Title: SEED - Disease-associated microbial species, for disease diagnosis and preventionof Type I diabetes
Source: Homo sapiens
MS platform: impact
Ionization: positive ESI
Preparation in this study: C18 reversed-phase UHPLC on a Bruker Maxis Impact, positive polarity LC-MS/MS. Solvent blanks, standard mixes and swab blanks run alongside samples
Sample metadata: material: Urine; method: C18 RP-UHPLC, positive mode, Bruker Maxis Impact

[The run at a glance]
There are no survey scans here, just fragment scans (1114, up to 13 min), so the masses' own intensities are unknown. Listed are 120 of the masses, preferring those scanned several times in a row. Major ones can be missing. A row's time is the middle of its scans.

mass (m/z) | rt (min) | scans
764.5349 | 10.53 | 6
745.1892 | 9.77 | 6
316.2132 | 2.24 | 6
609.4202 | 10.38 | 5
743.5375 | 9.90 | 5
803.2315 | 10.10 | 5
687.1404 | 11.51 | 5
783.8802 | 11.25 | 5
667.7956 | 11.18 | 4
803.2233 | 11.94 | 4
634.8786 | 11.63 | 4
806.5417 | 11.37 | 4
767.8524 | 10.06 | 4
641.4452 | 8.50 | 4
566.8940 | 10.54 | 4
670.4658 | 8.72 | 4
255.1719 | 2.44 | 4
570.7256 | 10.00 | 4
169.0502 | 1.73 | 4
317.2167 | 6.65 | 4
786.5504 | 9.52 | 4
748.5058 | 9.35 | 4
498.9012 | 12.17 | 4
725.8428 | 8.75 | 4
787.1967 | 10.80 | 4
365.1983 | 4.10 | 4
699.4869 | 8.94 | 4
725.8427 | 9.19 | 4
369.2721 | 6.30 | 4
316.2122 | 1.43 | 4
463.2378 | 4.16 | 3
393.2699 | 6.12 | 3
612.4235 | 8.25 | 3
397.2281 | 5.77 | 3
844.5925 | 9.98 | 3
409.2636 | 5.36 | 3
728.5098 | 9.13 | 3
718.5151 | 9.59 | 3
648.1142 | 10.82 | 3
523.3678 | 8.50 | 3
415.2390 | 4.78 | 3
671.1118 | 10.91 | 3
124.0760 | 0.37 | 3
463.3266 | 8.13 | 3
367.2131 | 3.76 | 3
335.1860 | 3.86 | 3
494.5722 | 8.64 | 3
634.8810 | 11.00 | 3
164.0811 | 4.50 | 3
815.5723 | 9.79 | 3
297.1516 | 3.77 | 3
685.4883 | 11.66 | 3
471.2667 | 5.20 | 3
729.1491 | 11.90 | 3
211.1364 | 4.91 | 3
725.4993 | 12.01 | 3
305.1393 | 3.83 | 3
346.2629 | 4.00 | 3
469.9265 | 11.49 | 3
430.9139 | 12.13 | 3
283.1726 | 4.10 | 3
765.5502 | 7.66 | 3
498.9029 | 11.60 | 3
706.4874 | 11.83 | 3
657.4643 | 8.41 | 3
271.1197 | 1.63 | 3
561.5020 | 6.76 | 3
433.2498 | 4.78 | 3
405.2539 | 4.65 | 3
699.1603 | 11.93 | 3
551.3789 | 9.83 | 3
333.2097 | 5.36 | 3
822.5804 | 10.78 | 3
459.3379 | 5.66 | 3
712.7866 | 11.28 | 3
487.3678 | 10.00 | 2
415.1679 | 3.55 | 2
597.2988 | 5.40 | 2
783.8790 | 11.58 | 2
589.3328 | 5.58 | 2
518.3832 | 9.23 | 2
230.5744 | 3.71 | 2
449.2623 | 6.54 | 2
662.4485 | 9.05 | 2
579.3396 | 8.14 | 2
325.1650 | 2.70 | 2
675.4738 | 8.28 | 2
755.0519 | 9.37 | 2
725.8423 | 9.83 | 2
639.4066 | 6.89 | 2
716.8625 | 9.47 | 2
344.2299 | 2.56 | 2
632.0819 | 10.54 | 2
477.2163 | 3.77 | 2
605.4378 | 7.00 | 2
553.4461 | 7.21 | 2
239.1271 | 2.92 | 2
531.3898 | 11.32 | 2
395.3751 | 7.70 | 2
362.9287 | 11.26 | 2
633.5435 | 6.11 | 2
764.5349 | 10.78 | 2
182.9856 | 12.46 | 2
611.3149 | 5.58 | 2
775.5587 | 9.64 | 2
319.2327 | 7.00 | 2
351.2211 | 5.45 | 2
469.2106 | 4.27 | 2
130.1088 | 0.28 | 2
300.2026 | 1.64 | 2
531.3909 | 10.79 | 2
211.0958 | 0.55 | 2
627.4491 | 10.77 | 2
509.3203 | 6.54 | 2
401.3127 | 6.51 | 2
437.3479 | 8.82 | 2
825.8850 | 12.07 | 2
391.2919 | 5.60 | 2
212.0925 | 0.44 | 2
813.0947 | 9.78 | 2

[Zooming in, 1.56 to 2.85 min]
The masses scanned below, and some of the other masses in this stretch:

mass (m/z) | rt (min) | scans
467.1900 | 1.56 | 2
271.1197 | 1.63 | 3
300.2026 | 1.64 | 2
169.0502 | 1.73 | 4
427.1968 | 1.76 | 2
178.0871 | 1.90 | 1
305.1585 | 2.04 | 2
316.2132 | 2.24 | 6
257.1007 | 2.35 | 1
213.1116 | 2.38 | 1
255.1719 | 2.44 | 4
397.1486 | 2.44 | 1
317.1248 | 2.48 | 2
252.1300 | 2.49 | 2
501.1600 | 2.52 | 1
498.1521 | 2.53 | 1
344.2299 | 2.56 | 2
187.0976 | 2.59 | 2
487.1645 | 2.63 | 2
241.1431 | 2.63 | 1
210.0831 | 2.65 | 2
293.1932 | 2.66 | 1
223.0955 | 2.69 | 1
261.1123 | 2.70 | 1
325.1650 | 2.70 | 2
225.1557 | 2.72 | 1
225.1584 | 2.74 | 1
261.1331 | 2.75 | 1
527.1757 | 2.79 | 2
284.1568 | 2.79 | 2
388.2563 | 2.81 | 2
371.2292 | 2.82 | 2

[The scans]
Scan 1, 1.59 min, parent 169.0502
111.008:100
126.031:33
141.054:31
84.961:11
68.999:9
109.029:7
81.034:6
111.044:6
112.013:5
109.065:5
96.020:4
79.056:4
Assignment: Tentatively 2,6-Dimethoxyquinone, COC1=CC(=O)C=C(OC)C1=O (C8H8O4, [M+H]+).
Peak formulas, by exact mass:
- 141.054 C7H9O3+ loss of CO
- 111.044 C6H7O2+ loss of C2H2O2
- 111.008 C5H3O3+ loss of C3H6O
- 109.029 C6H5O2+ loss of C2H4O2
- 81.034 C5H5O+ loss of C3H4O3
- 79.056 C6H7+ loss of C2H2O4
- 68.999 C3HO2+
Ranked candidates for C8H8O4 [M+H]+:
- 60% 2,6-Dimethoxyquinone, COC1=CC(=O)C=C(OC)C1=O
- 14% 2,5-Dimethoxy-1,4-benzoquinone, COC1=CC(=O)C(OC)=CC1=O
- 5% 4,5-dimethoxycyclohexa-3,5-diene-1,2-dione, COC1=CC(=O)C(=O)C=C1OC
- 4% 3,5-dimethoxycyclohexa-3,5-diene-1,2-dione, COC1=CC(=O)C(=O)C(OC)=C1
- 17% not listed

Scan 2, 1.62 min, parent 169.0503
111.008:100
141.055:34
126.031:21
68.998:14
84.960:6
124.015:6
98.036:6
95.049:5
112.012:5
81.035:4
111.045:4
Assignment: Tentatively 2,6-Dimethoxyquinone, COC1=CC(=O)C=C(OC)C1=O (C8H8O4, [M+H]+).
Peak formulas, by exact mass:
- 141.055 C7H9O3+ loss of CO
- 111.045 C6H7O2+ loss of C2H2O2
- 111.008 C5H3O3+ loss of C3H6O
- 95.049 C6H7O+ loss of C2H2O3
- 81.035 C5H5O+ loss of C3H4O3
- 68.998 C3HO2+
Ranked candidates for C8H8O4 [M+H]+:
- 60% 2,6-Dimethoxyquinone, COC1=CC(=O)C=C(OC)C1=O
- 14% 2,5-Dimethoxy-1,4-benzoquinone, COC1=CC(=O)C(OC)=CC1=O
- 5% 4,5-dimethoxycyclohexa-3,5-diene-1,2-dione, COC1=CC(=O)C(=O)C=C1OC
- 4% 3,5-dimethoxycyclohexa-3,5-diene-1,2-dione, COC1=CC(=O)C(=O)C(OC)=C1
- 17% not listed

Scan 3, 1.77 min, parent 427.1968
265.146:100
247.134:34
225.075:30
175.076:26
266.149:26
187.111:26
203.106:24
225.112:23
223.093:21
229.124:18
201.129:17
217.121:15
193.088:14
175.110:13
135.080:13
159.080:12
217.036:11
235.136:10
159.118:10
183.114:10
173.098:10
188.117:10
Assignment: C21H31O9+; most likely C21H30O9 as [M+H]+. No structure assigned.
Peak formulas, by exact mass:
- 265.146 C15H21O4+
- 247.134 C15H19O3+
- 229.124 C15H17O2+
- 225.112 C12H17O4+
- 225.075 C11H13O5+
- 217.121 C14H17O2+
- 217.036 C8H9O7+
- 203.106 C13H15O2+
- 201.129 C14H17O+
- 193.088 C11H13O3+
- 187.111 C13H15O+
- 175.110 C12H15O+
- 175.076 C11H11O2+
- 173.098 C12H13O+
- 159.118 C12H15+
- 159.080 C11H11O+
- 135.080 C9H11O+

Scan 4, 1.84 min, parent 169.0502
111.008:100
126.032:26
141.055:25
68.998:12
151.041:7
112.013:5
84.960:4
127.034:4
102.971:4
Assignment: Tentatively 2,6-Dimethoxyquinone, COC1=CC(=O)C=C(OC)C1=O (C8H8O4, [M+H]+). Class: Organooxygen compounds.
Peak formulas, by exact mass:
- 141.055 C7H9O3+ loss of CO
- 111.008 C5H3O3+ loss of C3H6O
- 68.998 C3HO2+
Ranked candidates for C8H8O4 [M+H]+:
- 60% 2,6-Dimethoxyquinone, COC1=CC(=O)C=C(OC)C1=O
- 14% 2,5-Dimethoxy-1,4-benzoquinone, COC1=CC(=O)C(OC)=CC1=O
- 5% 4,5-dimethoxycyclohexa-3,5-diene-1,2-dione, COC1=CC(=O)C(=O)C=C1OC
- 4% 3,5-dimethoxycyclohexa-3,5-diene-1,2-dione, COC1=CC(=O)C(=O)C(OC)=C1
- 17% not listed

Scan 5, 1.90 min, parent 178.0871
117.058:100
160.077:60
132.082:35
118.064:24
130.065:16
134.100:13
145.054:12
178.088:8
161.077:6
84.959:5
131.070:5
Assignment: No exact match. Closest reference: 1-Methylindole-3-carboxylic acid, Cn1cc(C(=O)O)c2ccccc21 ([M+H]+ 176.0706), shifted by +2.0157 (+H2). Formula C10H11NO2, [M+H]+. Probably two more hydrogens (a reduced form); the site is not known. The link is tentative.
Peak formulas, by exact mass:
- 178.088 precursor
- 160.077 C10H10NO+ loss of H2O
- 132.082 C9H10N+ loss of CH2O2
- 130.065 C9H8N+ loss of CH4O2

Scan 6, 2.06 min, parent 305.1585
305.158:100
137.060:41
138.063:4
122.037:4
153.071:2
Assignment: [M+Na]+ of C12H26O7, probably Hexaethylene glycol, OCCOCCOCCOCCOCCOCCO. Another ion of the same compound would help confirm this.
Peak formulas, by exact mass:
- 305.158 precursor
- 137.060 C8H9O2+

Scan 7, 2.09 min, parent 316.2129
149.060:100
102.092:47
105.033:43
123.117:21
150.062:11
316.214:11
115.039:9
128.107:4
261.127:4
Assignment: Best ion formula, uncertain: C16H30NO5+. This scan alone may not settle the call.
Peak formulas, by exact mass:
- 316.214 precursor
- 149.060 C9H9O2+
- 128.107 C7H14NO+
- 123.117 C9H15+
- 115.039 C5H7O3+
- 105.033 C7H5O+
- 102.092 C5H12NO+

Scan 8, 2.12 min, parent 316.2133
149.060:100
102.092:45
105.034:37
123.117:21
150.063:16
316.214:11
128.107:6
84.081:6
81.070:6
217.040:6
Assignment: Best ion formula, uncertain: C16H30NO5+. This scan alone may not settle the call.
Peak formulas, by exact mass:
- 316.214 precursor
- 149.060 C9H9O2+
- 128.107 C7H14NO+
- 123.117 C9H15+
- 105.034 C7H5O+
- 102.092 C5H12NO+
- 84.081 C5H10N+
- 81.070 C6H9+

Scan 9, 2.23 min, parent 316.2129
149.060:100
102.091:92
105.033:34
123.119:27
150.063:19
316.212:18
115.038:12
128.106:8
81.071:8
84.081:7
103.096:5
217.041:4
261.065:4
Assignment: C16H30NO5+; most likely C16H29NO5 as [M+H]+. No structure assigned. Class: Fatty Acyls.
Peak formulas, by exact mass:
- 316.212 precursor
- 149.060 C9H9O2+
- 128.106 C7H14NO+
- 115.038 C5H7O3+
- 105.033 C7H5O+
- 102.091 C5H12NO+
- 84.081 C5H10N+
- 81.071 C6H9+
Ranked candidates for C16H29NO5 [M+H]+:
- 21% COC(=O)CCC(=O)OCCN1C(C)(C)CC(O)CC1(C)C
- 6% COC(=O)CCC(=O)OC1CC(C)(C)N(CCO)C(C)(C)C1 (in silico)
- 73% not listed

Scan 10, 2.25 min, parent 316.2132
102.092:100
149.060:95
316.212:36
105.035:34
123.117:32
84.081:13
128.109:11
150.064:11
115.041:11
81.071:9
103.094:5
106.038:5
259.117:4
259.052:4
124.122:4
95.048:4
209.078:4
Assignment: C16H30NO5+; most likely C16H29NO5 as [M+H]+. No structure assigned. Class: Fatty Acyls.
Peak formulas, by exact mass:
- 316.212 precursor
- 149.060 C9H9O2+
- 123.117 C9H15+
- 115.041 C5H7O3+
- 105.035 C7H5O+
- 102.092 C5H12NO+
- 95.048 C6H7O+
- 84.081 C5H10N+
- 81.071 C6H9+
Ranked candidates for C16H29NO5 [M+H]+:
- 21% COC(=O)CCC(=O)OCCN1C(C)(C)CC(O)CC1(C)C
- 6% COC(=O)CCC(=O)OC1CC(C)(C)N(CCO)C(C)(C)C1 (in silico)
- 73% not listed

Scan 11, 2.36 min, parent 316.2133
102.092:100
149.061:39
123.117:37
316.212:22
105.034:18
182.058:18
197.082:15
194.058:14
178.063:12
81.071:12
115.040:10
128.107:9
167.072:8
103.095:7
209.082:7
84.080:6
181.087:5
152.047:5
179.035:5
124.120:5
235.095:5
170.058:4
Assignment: C16H30NO5+; most likely C16H29NO5 as [M+H]+. No structure assigned.
Peak formulas, by exact mass:
- 316.212 precursor
- 167.072 C9H11O3+
- 149.061 C9H9O2+
- 128.107 C7H14NO+
- 123.117 C9H15+
- 115.040 C5H7O3+
- 105.034 C7H5O+
- 102.092 C5H12NO+
- 84.080 C5H10N+
- 81.071 C6H9+
Ranked candidates for C16H29NO5 [M+H]+:
- 21% COC(=O)CCC(=O)OCCN1C(C)(C)CC(O)CC1(C)C
- 6% COC(=O)CCC(=O)OC1CC(C)(C)N(CCO)C(C)(C)C1 (in silico)
- 73% not listed

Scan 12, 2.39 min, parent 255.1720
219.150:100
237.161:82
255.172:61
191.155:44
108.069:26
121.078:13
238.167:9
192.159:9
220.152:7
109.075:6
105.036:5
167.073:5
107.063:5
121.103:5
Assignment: Composition C13H23N2O3+; not identified further.
Peak formulas, by exact mass:
- 255.172 precursor
- 237.161 C13H21N2O2+ loss of H2O
- 219.150 C13H19N2O+ loss of 2 H2O
- 191.155 C12H19N2+ loss of CH2O2 + H2O
- 121.103 C9H13+
- 121.078 C7H9N2+
Ranked candidates for C13H22N2O3 [M+H]+:
- 11% O=C(O)CCCCCCCCC(O)c1cnc[nH]1 (in silico)
- 89% not listed

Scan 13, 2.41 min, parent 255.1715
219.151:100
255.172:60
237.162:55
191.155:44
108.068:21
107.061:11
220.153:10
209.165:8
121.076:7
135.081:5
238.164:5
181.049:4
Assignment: Composition C13H23N2O3+; not identified further.
Peak formulas, by exact mass:
- 255.172 precursor
- 237.162 C13H21N2O2+ loss of H2O
- 219.151 C13H19N2O+ loss of 2 H2O
- 209.165 C12H21N2O+ loss of CH2O2
- 191.155 C12H19N2+ loss of CH2O2 + H2O
- 135.081 C9H11O+
- 121.076 C7H9N2+
- 107.061 C6H7N2+
Ranked candidates for C13H22N2O3 [M+H]+:
- 11% O=C(O)CCCCCCCCC(O)c1cnc[nH]1 (in silico)
- 89% not listed

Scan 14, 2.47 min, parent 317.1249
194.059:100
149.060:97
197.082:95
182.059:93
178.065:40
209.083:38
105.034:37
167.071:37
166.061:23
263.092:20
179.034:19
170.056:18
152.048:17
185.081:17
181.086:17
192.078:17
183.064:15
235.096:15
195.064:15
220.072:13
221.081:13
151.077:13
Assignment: Best ion formula, uncertain: C14H21O8+. This scan alone may not settle the call.
Peak formulas, by exact mass:
- 263.092 C14H15O5+ loss of 3 H2O
- 235.096 C13H15O4+
- 221.081 C12H13O4+
- 209.083 C11H13O4+
- 197.082 C10H13O4+
- 185.081 C9H13O4+
- 181.086 C10H13O3+
- 167.071 C9H11O3+
- 151.077 C9H11O2+
- 149.060 C9H9O2+
- 105.034 C7H5O+

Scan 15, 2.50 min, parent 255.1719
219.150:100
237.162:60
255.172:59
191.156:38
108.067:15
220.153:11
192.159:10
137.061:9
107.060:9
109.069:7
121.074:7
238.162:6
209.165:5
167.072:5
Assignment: Composition C13H23N2O3+; not identified further.
Peak formulas, by exact mass:
- 255.172 precursor
- 237.162 C13H21N2O2+ loss of H2O
- 219.150 C13H19N2O+ loss of 2 H2O
- 209.165 C12H21N2O+ loss of CH2O2
- 191.156 C12H19N2+ loss of CH2O2 + H2O
- 167.072 C9H11O3+ loss of C4H12N2
- 137.061 C8H9O2+
- 121.074 C7H9N2+
- 108.067 C3H10NO3+
- 107.060 C6H7N2+
Ranked candidates for C13H22N2O3 [M+H]+:
- 11% O=C(O)CCCCCCCCC(O)c1cnc[nH]1 (in silico)
- 89% not listed

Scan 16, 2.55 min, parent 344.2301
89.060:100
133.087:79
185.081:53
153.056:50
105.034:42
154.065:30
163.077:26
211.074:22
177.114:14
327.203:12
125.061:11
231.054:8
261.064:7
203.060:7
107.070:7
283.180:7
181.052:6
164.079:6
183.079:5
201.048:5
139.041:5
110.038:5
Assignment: Tentatively heptaethylene glycol, OCCOCCOCCOCCOCCOCCOCCO (C14H30O8, [M+NH4]+). This scan alone may not settle the call.
Peak formulas, by exact mass:
- 327.203 C14H31O8+ loss of NH3
- 185.081 C9H13O4+
- 177.114 C8H17O4+
- 163.077 C10H11O2+
- 153.056 C8H9O3+
- 139.041 C7H7O3+
- 133.087 C6H13O3+
- 125.061 C7H9O2+
- 107.070 C4H11O3+
- 105.034 C7H5O+
- 89.060 C4H9O2+
Ranked candidates for C14H30O8 [M+NH4]+:
- 52% heptaethylene glycol, OCCOCCOCCOCCOCCOCCOCCO
- 48% not listed

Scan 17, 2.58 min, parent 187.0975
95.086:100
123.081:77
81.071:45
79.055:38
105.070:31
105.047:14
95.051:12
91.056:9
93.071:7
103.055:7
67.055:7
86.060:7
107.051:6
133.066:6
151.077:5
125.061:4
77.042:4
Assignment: C9H15O4+; most likely C9H14O4 as [M+H]+. No structure assigned.
Peak formulas, by exact mass:
- 151.077 C9H11O2+ loss of 2 H2O
- 133.066 C9H9O+ loss of 3 H2O
- 125.061 C7H9O2+ loss of C2H6O2
- 123.081 C8H11O+ loss of CH2O2 + H2O
- 107.051 C7H7O+
- 105.070 C8H9+
- 103.055 C8H7+
- 95.086 C7H11+ loss of C2H4O4
- 95.051 C6H7O+ loss of C3H8O3
- 93.071 C7H9+ loss of C2H6O4
- 81.071 C6H9+
- 79.055 C6H7+
- 67.055 C5H7+

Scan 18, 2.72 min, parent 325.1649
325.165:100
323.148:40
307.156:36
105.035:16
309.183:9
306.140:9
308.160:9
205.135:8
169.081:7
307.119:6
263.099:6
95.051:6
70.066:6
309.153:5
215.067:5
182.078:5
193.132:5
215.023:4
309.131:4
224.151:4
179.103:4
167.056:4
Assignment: Tentative formulas, best first: C11H26N4O5P+, score 0.10. Precursor loses H2O to 307.156. Fragments with one fitting formula: 70.066 C4H8N+.

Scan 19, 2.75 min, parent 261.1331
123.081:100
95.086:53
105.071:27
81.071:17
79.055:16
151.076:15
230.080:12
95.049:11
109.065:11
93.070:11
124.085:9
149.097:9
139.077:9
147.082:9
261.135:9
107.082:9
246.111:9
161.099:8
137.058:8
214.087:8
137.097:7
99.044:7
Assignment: Best ion formula, uncertain: C12H21O6+. This scan alone may not settle the call.
Peak formulas, by exact mass:
- 261.135 precursor
- 151.076 C9H11O2+
- 149.097 C10H13O+
- 147.082 C10H11O+
- 139.077 C8H11O2+
- 137.097 C9H13O+
- 137.058 C8H9O2+
- 123.081 C8H11O+
- 109.065 C7H9O+
- 105.071 C8H9+
- 99.044 C5H7O2+
- 95.086 C7H11+
- 95.049 C6H7O+
- 93.070 C7H9+
- 81.071 C6H9+
- 79.055 C6H7+

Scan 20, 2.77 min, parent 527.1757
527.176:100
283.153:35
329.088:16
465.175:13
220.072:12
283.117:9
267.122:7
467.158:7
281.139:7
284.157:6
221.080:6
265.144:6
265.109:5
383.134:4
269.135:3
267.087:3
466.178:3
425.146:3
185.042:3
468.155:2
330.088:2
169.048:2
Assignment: C22H32NaO13+; most likely C22H32O13 as [M+Na]+. No structure assigned.
Peak formulas, by exact mass:
- 527.176 precursor
- 465.175 C21H30NaO10+ loss of CH2O3
- 267.087 C13H15O6+
- 265.109 C14H17O5+
- 185.042 C6H10NaO5+
Ranked candidates for C22H32O13 [M+Na]+:
- 16% COc1cc(CC(O)CO)ccc1OC1OC(COC(=O)CC(C)(O)CC(=O)O)C(O)C(O)C1O (in silico)
- 84% not listed

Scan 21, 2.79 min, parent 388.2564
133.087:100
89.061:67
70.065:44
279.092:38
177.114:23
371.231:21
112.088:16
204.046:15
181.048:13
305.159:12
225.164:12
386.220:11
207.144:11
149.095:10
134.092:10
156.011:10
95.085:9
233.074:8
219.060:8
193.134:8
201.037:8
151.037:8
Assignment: Best ion formula, uncertain: C16H38NO9+.
Peak formulas, by exact mass:
- 371.231 C16H35O9+ loss of NH3
- 181.048 C9H9O4+
- 177.114 C8H17O4+
- 151.037 C8H7O3+
- 149.095 C10H13O+
- 133.087 C6H13O3+
- 95.085 C7H11+
- 89.061 C4H9O2+

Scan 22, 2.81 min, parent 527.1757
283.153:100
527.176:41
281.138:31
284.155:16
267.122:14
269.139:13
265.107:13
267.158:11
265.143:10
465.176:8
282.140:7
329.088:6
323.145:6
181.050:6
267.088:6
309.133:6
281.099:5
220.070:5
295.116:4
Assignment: C22H32NaO13+; most likely C22H32O13 as [M+Na]+. No structure assigned.
Peak formulas, by exact mass:
- 527.176 precursor
- 465.176 C21H30NaO10+ loss of CH2O3
- 323.145 C15H24NaO6+
- 267.088 C13H15O6+
- 181.050 C9H9O4+
Ranked candidates for C22H32O13 [M+Na]+:
- 16% COc1cc(CC(O)CO)ccc1OC1OC(COC(=O)CC(C)(O)CC(=O)O)C(O)C(O)C1O (in silico)
- 84% not listed

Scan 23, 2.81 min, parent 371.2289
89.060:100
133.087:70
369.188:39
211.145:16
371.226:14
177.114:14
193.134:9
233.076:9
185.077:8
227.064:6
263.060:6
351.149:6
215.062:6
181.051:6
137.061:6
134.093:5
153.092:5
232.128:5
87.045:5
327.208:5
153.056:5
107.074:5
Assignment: [M+H]+ of C16H34O9, probably Octaethylene glycol, OCCOCCOCCOCCOCCOCCOCCOCCO.
Peak formulas, by exact mass:
- 371.226 precursor
- 181.051 C9H9O4+
- 177.114 C8H17O4+ (piece *CCOCCOCCOCCO)
- 153.092 C9H13O2+
- 153.056 C8H9O3+
- 137.061 C8H9O2+
- 133.087 C6H13O3+ (piece *CCOCCOCCO)
- 89.060 C4H9O2+ (piece *CCOCCO)
- 87.045 C4H7O2+
Ranked candidates for C16H34O9 [M+H]+:
- 85% Octaethylene glycol, OCCOCCOCCOCCOCCOCCOCCOCCO
- 15% not listed

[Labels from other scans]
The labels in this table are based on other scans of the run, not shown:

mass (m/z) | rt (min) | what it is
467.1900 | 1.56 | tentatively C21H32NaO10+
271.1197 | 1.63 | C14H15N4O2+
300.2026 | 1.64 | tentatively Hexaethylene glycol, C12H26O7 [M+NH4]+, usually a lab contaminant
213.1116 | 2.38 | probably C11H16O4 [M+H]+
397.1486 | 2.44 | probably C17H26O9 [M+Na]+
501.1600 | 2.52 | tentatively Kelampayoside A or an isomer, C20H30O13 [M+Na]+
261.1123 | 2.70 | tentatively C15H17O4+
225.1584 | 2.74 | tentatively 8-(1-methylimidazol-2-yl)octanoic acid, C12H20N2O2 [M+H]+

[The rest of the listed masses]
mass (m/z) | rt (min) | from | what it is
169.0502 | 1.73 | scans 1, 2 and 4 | tentatively 2,6-Dimethoxyquinone, C8H8O4 [M+H]+
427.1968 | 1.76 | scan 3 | probably C21H30O9 [M+H]+
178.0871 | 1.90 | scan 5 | probably C10H11NO2 [M+H]+
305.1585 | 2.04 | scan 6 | likely Hexaethylene glycol, C12H26O7 [M+Na]+, usually a lab contaminant
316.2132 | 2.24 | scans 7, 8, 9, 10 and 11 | probably C16H29NO5 [M+H]+
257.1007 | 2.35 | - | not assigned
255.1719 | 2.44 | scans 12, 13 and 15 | C13H23N2O3+
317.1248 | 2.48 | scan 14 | tentatively C14H21O8+
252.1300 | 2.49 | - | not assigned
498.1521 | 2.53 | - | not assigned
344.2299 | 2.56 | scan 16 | tentatively heptaethylene glycol, C14H30O8 [M+NH4]+, usually a lab contaminant
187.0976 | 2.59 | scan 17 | probably C9H14O4 [M+H]+
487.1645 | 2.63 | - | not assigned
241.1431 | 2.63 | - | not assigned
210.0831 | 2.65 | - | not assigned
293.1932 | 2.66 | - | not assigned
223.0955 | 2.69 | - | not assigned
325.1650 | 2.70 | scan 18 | not assigned
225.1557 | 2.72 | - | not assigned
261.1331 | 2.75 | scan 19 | tentatively C12H21O6+
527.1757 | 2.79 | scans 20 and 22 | probably C22H32O13 [M+Na]+
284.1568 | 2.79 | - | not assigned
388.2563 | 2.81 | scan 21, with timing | probably [M+NH4]+ of the molecule that gives 371.2292 (likely Octaethylene glycol), usually a lab contaminant
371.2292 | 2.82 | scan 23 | likely Octaethylene glycol, C16H34O9 [M+H]+, usually a lab contaminant

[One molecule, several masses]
- At 2.82 min, 2 masses probably come from one molecule, likely Octaethylene glycol (C16H34O9), usually a lab contaminant: 371.2292 [M+H]+ and 388.2563 [M+NH4]+.